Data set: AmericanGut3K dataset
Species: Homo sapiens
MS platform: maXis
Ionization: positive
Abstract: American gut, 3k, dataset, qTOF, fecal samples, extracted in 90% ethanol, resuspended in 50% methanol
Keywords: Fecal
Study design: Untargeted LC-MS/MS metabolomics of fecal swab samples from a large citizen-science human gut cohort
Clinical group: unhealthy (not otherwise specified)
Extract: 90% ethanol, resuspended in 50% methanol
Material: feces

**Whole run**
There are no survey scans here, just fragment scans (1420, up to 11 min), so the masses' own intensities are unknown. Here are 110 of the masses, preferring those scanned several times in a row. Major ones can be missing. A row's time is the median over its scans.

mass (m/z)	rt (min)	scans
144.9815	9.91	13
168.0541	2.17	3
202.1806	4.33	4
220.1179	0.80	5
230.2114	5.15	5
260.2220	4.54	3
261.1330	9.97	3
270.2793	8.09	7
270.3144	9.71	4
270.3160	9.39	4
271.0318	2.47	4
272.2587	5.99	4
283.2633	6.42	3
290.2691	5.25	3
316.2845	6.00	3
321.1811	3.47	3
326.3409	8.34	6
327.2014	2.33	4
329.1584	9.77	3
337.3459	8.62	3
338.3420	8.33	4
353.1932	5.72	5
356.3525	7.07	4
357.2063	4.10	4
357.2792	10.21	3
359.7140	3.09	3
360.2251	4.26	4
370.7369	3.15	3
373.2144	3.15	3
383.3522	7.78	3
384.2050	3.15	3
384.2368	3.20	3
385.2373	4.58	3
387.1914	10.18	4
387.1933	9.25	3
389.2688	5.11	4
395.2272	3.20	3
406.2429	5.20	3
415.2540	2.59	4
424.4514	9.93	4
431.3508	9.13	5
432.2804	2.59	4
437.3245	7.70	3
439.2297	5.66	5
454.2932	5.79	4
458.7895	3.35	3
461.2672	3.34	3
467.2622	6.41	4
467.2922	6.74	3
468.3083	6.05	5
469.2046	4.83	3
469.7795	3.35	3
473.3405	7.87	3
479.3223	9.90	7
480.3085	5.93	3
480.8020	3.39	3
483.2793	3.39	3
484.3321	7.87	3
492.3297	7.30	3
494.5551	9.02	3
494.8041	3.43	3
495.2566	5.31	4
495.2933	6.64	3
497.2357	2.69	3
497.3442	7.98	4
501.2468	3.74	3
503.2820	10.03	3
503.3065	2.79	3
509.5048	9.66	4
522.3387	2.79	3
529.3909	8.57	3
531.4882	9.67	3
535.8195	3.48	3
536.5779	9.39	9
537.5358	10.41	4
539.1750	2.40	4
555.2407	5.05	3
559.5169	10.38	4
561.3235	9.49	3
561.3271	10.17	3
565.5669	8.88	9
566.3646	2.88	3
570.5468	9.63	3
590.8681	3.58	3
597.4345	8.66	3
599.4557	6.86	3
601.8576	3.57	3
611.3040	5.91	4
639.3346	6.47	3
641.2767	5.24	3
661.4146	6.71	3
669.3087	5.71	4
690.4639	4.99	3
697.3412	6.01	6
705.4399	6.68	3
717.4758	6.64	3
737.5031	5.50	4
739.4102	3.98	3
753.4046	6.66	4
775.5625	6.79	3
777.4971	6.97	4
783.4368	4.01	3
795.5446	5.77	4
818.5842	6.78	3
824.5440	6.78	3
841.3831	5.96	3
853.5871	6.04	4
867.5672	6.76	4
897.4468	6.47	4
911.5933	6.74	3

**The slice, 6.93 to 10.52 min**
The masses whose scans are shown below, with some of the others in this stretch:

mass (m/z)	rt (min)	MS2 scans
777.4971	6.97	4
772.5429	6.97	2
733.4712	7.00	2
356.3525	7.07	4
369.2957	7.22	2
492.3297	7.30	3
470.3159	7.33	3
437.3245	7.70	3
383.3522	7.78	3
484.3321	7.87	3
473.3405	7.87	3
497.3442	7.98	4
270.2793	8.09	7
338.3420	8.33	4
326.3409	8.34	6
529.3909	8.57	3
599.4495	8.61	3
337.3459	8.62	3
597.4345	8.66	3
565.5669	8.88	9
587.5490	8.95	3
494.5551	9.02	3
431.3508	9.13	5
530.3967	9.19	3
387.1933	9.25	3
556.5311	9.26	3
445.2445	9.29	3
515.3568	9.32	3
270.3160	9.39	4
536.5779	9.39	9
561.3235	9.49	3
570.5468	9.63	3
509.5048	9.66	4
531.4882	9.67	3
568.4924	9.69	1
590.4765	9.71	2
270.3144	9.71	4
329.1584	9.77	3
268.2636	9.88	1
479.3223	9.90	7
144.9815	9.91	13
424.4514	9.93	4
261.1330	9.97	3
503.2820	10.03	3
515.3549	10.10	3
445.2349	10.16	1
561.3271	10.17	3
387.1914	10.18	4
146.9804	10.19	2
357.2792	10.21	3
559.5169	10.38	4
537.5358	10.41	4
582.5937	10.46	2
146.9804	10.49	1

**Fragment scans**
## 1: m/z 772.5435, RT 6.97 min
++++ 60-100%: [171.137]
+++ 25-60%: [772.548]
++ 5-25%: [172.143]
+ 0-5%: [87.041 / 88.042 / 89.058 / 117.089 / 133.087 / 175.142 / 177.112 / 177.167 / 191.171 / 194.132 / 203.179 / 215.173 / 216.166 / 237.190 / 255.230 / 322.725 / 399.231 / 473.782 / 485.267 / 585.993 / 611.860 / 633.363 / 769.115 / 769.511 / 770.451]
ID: Tentatively CCCCCCCC(=O)OCCOCCOCCOCCOCCOCCOCCOCCOCCOCCOCCOC(=O)CCCCCCC (C38H74O14, [M+NH4]+). A better scan would help confirm this.
Structure candidates for C38H74O14 [M+NH4]+, most likely first:
CCCCCCCC(=O)OCCOCCOCCOCCOCCOCCOCCOCCOCCOCCOCCOC(=O)CCCCCCC (67%)
CCCCCCCC(=O)OCCOCCOCCOCCOCCOCCOCCOCCOCCOCCOCCOC(=O)C(CC)CCCC (6%)
CCCCC(CC)C(=O)OCCOCCOCCOCCOCCOCCOCCOCCOCCOCCOCCOC(=O)C(CC)CCCC (3%)
something else (24%)
Annotated peaks:
171.137 = C10H19O2+
772.548 = C38H78NO14+ (precursor)

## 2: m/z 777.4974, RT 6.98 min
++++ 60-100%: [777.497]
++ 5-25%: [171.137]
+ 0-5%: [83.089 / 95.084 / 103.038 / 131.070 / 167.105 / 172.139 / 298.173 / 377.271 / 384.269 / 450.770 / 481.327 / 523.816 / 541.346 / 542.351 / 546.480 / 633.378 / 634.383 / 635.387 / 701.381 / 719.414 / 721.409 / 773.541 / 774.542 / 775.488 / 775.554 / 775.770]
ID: Elutes with scan 1, and the two masses fit one molecule, C38H74O14, as [M+NH4]+ there and [M+Na]+ here. The ion is then C38H74NaO14+.

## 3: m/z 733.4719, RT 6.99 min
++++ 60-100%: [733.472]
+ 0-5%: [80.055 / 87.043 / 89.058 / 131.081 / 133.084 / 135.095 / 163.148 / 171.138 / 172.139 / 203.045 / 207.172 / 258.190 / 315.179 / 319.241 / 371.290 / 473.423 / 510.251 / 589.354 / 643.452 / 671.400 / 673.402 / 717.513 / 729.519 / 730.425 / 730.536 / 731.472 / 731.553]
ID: Composition C36H70NaO13+; not identified further. A better scan would help confirm this.

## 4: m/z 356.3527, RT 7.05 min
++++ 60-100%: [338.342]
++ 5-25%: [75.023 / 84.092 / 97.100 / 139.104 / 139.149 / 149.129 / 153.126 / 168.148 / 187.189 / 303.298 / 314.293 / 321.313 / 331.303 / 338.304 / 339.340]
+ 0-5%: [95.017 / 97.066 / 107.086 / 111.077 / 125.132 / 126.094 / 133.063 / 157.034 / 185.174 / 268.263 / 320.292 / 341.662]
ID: Likely formula C22H45NO2 ([M+H]+, ion C22H46NO2+).
Annotated peaks:
97.066 = C6H9O+
97.100 = C7H13+
107.086 = C8H11+
125.132 = C9H17+
268.263 = C17H34NO+
321.313 = C22H41O+
338.342 = C22H44NO+

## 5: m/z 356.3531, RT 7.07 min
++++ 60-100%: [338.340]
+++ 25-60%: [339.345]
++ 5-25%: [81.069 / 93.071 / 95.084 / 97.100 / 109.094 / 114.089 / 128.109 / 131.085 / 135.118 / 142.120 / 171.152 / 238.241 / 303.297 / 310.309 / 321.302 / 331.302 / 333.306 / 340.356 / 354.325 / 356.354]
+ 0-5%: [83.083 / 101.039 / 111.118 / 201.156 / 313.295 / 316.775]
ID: Composition C22H46NO2+; not identified further. A better scan would help confirm this.

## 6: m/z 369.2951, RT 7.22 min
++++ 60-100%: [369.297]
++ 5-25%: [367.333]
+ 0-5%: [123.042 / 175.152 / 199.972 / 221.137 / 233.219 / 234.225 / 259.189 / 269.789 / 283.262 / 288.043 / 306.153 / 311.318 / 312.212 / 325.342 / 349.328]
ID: Ion formula probably C20H42NaO4+. Another ion of the same compound would help confirm this.

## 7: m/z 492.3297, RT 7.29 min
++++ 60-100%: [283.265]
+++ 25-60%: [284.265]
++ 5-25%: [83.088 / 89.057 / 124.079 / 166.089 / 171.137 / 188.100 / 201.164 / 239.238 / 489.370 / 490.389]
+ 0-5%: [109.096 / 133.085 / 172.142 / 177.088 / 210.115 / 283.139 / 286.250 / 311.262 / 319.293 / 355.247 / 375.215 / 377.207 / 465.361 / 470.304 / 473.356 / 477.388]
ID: Ion formula probably C28H46NO6+. A better scan would help confirm this.

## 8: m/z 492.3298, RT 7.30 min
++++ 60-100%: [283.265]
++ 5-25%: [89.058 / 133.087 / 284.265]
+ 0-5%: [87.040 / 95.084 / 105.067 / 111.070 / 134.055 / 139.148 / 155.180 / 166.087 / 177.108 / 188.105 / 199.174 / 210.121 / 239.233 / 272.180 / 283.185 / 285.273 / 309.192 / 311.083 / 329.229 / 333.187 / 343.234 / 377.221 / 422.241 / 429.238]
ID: Ion formula probably C28H46NO6+. A better scan would help confirm this.

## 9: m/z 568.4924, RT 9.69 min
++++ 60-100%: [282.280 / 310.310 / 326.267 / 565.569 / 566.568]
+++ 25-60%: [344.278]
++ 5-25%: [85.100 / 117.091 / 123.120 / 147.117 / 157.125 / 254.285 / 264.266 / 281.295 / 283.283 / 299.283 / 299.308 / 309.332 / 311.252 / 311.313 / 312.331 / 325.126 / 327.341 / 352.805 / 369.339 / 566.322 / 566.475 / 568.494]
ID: Ion formula probably C34H66NO5+.

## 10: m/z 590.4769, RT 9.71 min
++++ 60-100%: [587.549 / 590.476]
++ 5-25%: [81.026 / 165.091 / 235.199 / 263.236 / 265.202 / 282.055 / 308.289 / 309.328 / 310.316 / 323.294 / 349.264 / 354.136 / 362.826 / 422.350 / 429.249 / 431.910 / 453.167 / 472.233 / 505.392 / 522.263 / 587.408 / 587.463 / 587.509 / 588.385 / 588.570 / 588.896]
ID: Ion formula probably C36H64NO5+. A better scan would help confirm this. Much of the strong signal is not assigned to this ion.

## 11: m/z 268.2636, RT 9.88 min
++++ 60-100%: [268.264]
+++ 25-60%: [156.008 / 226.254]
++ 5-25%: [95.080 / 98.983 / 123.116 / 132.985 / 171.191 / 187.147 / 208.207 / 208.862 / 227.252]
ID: Ion formula probably C17H34NO+.

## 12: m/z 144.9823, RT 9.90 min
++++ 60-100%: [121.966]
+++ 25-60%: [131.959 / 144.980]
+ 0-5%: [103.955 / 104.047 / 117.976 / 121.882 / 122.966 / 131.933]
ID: Reads as inorganic or metal-containing ion.

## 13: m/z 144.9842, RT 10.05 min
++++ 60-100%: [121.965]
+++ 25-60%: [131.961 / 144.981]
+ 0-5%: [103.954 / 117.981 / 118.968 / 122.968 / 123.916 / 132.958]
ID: Reads as inorganic or metal-containing ion. A better scan would help confirm this.

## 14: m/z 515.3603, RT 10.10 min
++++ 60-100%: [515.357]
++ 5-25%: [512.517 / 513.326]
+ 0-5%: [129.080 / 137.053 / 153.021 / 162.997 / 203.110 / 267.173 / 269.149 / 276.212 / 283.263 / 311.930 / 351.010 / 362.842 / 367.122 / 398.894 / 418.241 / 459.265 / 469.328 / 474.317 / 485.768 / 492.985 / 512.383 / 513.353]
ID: Ion formula probably C28H51O8+. A better scan would help confirm this.

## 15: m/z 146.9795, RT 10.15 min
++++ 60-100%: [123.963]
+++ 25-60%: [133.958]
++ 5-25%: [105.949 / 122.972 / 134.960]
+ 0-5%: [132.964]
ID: Reads as inorganic or metal-containing ion.

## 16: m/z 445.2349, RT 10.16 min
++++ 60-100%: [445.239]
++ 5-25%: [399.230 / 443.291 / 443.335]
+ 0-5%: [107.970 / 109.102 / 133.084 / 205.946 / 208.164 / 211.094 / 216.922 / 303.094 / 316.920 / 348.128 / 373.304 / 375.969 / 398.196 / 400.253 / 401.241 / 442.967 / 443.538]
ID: Precursor loses CH2O2 to 399.230. By mass alone: 109.102 C8H13+.

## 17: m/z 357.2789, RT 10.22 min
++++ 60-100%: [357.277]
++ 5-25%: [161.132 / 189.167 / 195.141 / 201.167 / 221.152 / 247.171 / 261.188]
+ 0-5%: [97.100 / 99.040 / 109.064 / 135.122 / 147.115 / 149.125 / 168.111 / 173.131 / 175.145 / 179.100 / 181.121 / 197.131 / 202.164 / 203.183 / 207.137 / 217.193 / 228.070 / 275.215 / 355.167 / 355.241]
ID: Ion formula probably C24H37O2+.

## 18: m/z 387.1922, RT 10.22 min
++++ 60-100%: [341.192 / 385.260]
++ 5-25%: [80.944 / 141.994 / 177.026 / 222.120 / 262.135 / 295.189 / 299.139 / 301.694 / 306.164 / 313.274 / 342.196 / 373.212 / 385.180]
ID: Ion formula probably C21H27N2O5+. A better scan would help confirm this.

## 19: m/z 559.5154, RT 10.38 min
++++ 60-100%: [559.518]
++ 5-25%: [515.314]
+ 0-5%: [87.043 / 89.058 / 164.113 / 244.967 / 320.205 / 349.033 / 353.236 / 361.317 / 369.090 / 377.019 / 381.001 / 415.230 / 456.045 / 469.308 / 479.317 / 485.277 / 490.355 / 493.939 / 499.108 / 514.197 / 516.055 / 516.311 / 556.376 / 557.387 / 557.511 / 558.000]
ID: Ion formula probably C34H68N2NaO2+. Another ion of the same compound would help confirm this.

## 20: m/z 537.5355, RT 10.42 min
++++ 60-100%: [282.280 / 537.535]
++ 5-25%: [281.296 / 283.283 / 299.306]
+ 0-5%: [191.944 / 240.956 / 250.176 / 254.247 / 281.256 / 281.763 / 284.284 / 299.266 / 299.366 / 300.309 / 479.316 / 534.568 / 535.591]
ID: Tentatively N-[2-(hexadecanoylamino)ethyl]hexadecanamide, CCCCCCCCCCCCCCCC(=O)NCCNC(=O)CCCCCCCCCCCCCCC or a related isomer (C34H68N2O2, [M+H]+). A better scan would help confirm this.
Annotated peaks:
282.280 = C18H36NO+
299.306 = C18H39N2O+
537.535 = C34H69N2O2+ (precursor)

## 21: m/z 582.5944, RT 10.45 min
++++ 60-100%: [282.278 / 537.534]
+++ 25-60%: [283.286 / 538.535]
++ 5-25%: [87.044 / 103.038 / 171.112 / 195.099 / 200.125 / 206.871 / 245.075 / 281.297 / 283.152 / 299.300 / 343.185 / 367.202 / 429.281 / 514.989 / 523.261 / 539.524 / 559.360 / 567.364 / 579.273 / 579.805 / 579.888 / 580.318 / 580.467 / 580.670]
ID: Tentatively N-[2-(hexadecanoylamino)ethyl]octadecanamide, CCCCCCCCCCCCCCCCCC(=O)NCCNC(=O)CCCCCCCCCCCCCCC or a related isomer (C36H72N2O2, [M+NH4]+). A better scan would help confirm this.
Annotated peaks:
87.044 = C4H7O2+
171.112 = C8H15N2O2+
282.278 = C18H36NO+
537.534 = C34H69N2O2+

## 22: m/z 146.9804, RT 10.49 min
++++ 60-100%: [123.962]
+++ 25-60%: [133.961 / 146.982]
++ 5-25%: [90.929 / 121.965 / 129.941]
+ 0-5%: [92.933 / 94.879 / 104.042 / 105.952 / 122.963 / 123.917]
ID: Reads as inorganic or metal-containing ion.

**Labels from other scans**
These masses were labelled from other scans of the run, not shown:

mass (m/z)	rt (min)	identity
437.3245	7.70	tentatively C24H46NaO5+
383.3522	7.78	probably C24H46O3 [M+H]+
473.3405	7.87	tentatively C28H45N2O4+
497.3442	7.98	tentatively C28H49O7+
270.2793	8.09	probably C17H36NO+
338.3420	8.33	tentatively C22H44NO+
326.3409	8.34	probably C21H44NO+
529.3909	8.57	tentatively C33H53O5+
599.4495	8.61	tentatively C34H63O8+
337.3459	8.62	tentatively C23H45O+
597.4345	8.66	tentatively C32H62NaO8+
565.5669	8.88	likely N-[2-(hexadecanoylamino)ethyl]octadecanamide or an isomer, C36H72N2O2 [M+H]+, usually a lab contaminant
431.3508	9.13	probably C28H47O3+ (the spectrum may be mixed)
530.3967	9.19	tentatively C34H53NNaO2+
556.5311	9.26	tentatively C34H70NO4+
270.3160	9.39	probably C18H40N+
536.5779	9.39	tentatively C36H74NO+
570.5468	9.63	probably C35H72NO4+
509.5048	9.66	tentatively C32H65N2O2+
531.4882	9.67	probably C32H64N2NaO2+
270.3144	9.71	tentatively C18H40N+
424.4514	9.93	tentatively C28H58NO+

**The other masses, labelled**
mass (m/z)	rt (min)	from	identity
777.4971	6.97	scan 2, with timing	probably [M+Na]+ of the molecule that gives 772.5429 (C38H74O14), usually a lab contaminant
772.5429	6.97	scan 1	tentatively CCCCCCCC(=O)OCCOCCOCCOCCOCCOCCOCCOCCOCCOCCOCCOC(=O)CCCCCCC, C38H74O14 [M+NH4]+, usually a lab contaminant
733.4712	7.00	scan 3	probably C36H70NaO13+
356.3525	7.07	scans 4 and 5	probably C22H45NO2 [M+H]+
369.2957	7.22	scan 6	tentatively C20H42NaO4+
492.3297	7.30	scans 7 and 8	tentatively C28H46NO6+
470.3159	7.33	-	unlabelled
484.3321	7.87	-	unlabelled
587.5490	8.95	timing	probably [M+Na]+ of the molecule that gives 565.5669 (likely N-[2-(hexadecanoylamino)ethyl]octadecanamide or an isomer), usually a lab contaminant
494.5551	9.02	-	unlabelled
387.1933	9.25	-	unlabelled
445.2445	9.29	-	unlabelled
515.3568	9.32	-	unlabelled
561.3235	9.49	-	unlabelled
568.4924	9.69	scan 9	tentatively C34H66NO5+
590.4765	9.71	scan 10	tentatively C36H64NO5+ (the spectrum may be mixed)
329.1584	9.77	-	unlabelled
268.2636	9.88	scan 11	tentatively C17H34NO+
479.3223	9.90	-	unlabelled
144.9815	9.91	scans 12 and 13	probably an inorganic or metal-containing ion
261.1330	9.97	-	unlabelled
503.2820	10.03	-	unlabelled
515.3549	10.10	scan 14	tentatively C28H51O8+
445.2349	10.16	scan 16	unlabelled
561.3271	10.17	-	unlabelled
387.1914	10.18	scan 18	tentatively C21H27N2O5+
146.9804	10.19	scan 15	probably an inorganic or metal-containing ion
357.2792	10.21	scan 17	tentatively C24H37O2+
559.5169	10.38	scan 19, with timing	probably [M+Na]+ of the molecule that gives 537.5358 (tentatively N-[2-(hexadecanoylamino)ethyl]hexadecanamide or an isomer), usually a lab contaminant
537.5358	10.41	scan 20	tentatively N-[2-(hexadecanoylamino)ethyl]hexadecanamide or an isomer, C34H68N2O2 [M+H]+, usually a lab contaminant
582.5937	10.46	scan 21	tentatively N-[2-(hexadecanoylamino)ethyl]octadecanamide or an isomer, C36H72N2O2 [M+NH4]+, usually a lab contaminant
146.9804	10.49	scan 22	probably an inorganic or metal-containing ion

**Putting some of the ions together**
- At 6.97 min, 2 masses probably come from one molecule, tentatively CCCCCCCC(=O)OCCOCCOCCOCCOCCOCCOCCOCCOCCOCCOCCOC(=O)CCCCCCC (C38H74O14), usually a lab contaminant: 772.5429 [M+NH4]+ and 777.4971 [M+Na]+.
- At 8.88 min, 2 masses probably come from one molecule, likely N-[2-(hexadecanoylamino)ethyl]octadecanamide or an isomer (C36H72N2O2), usually a lab contaminant: 565.5669 [M+H]+ and 587.5490 [M+Na]+.
- At 10.41 min, 2 masses probably come from one molecule, tentatively N-[2-(hexadecanoylamino)ethyl]hexadecanamide or an isomer (C34H68N2O2), usually a lab contaminant: 537.5358 [M+H]+ and 559.5169 [M+Na]+.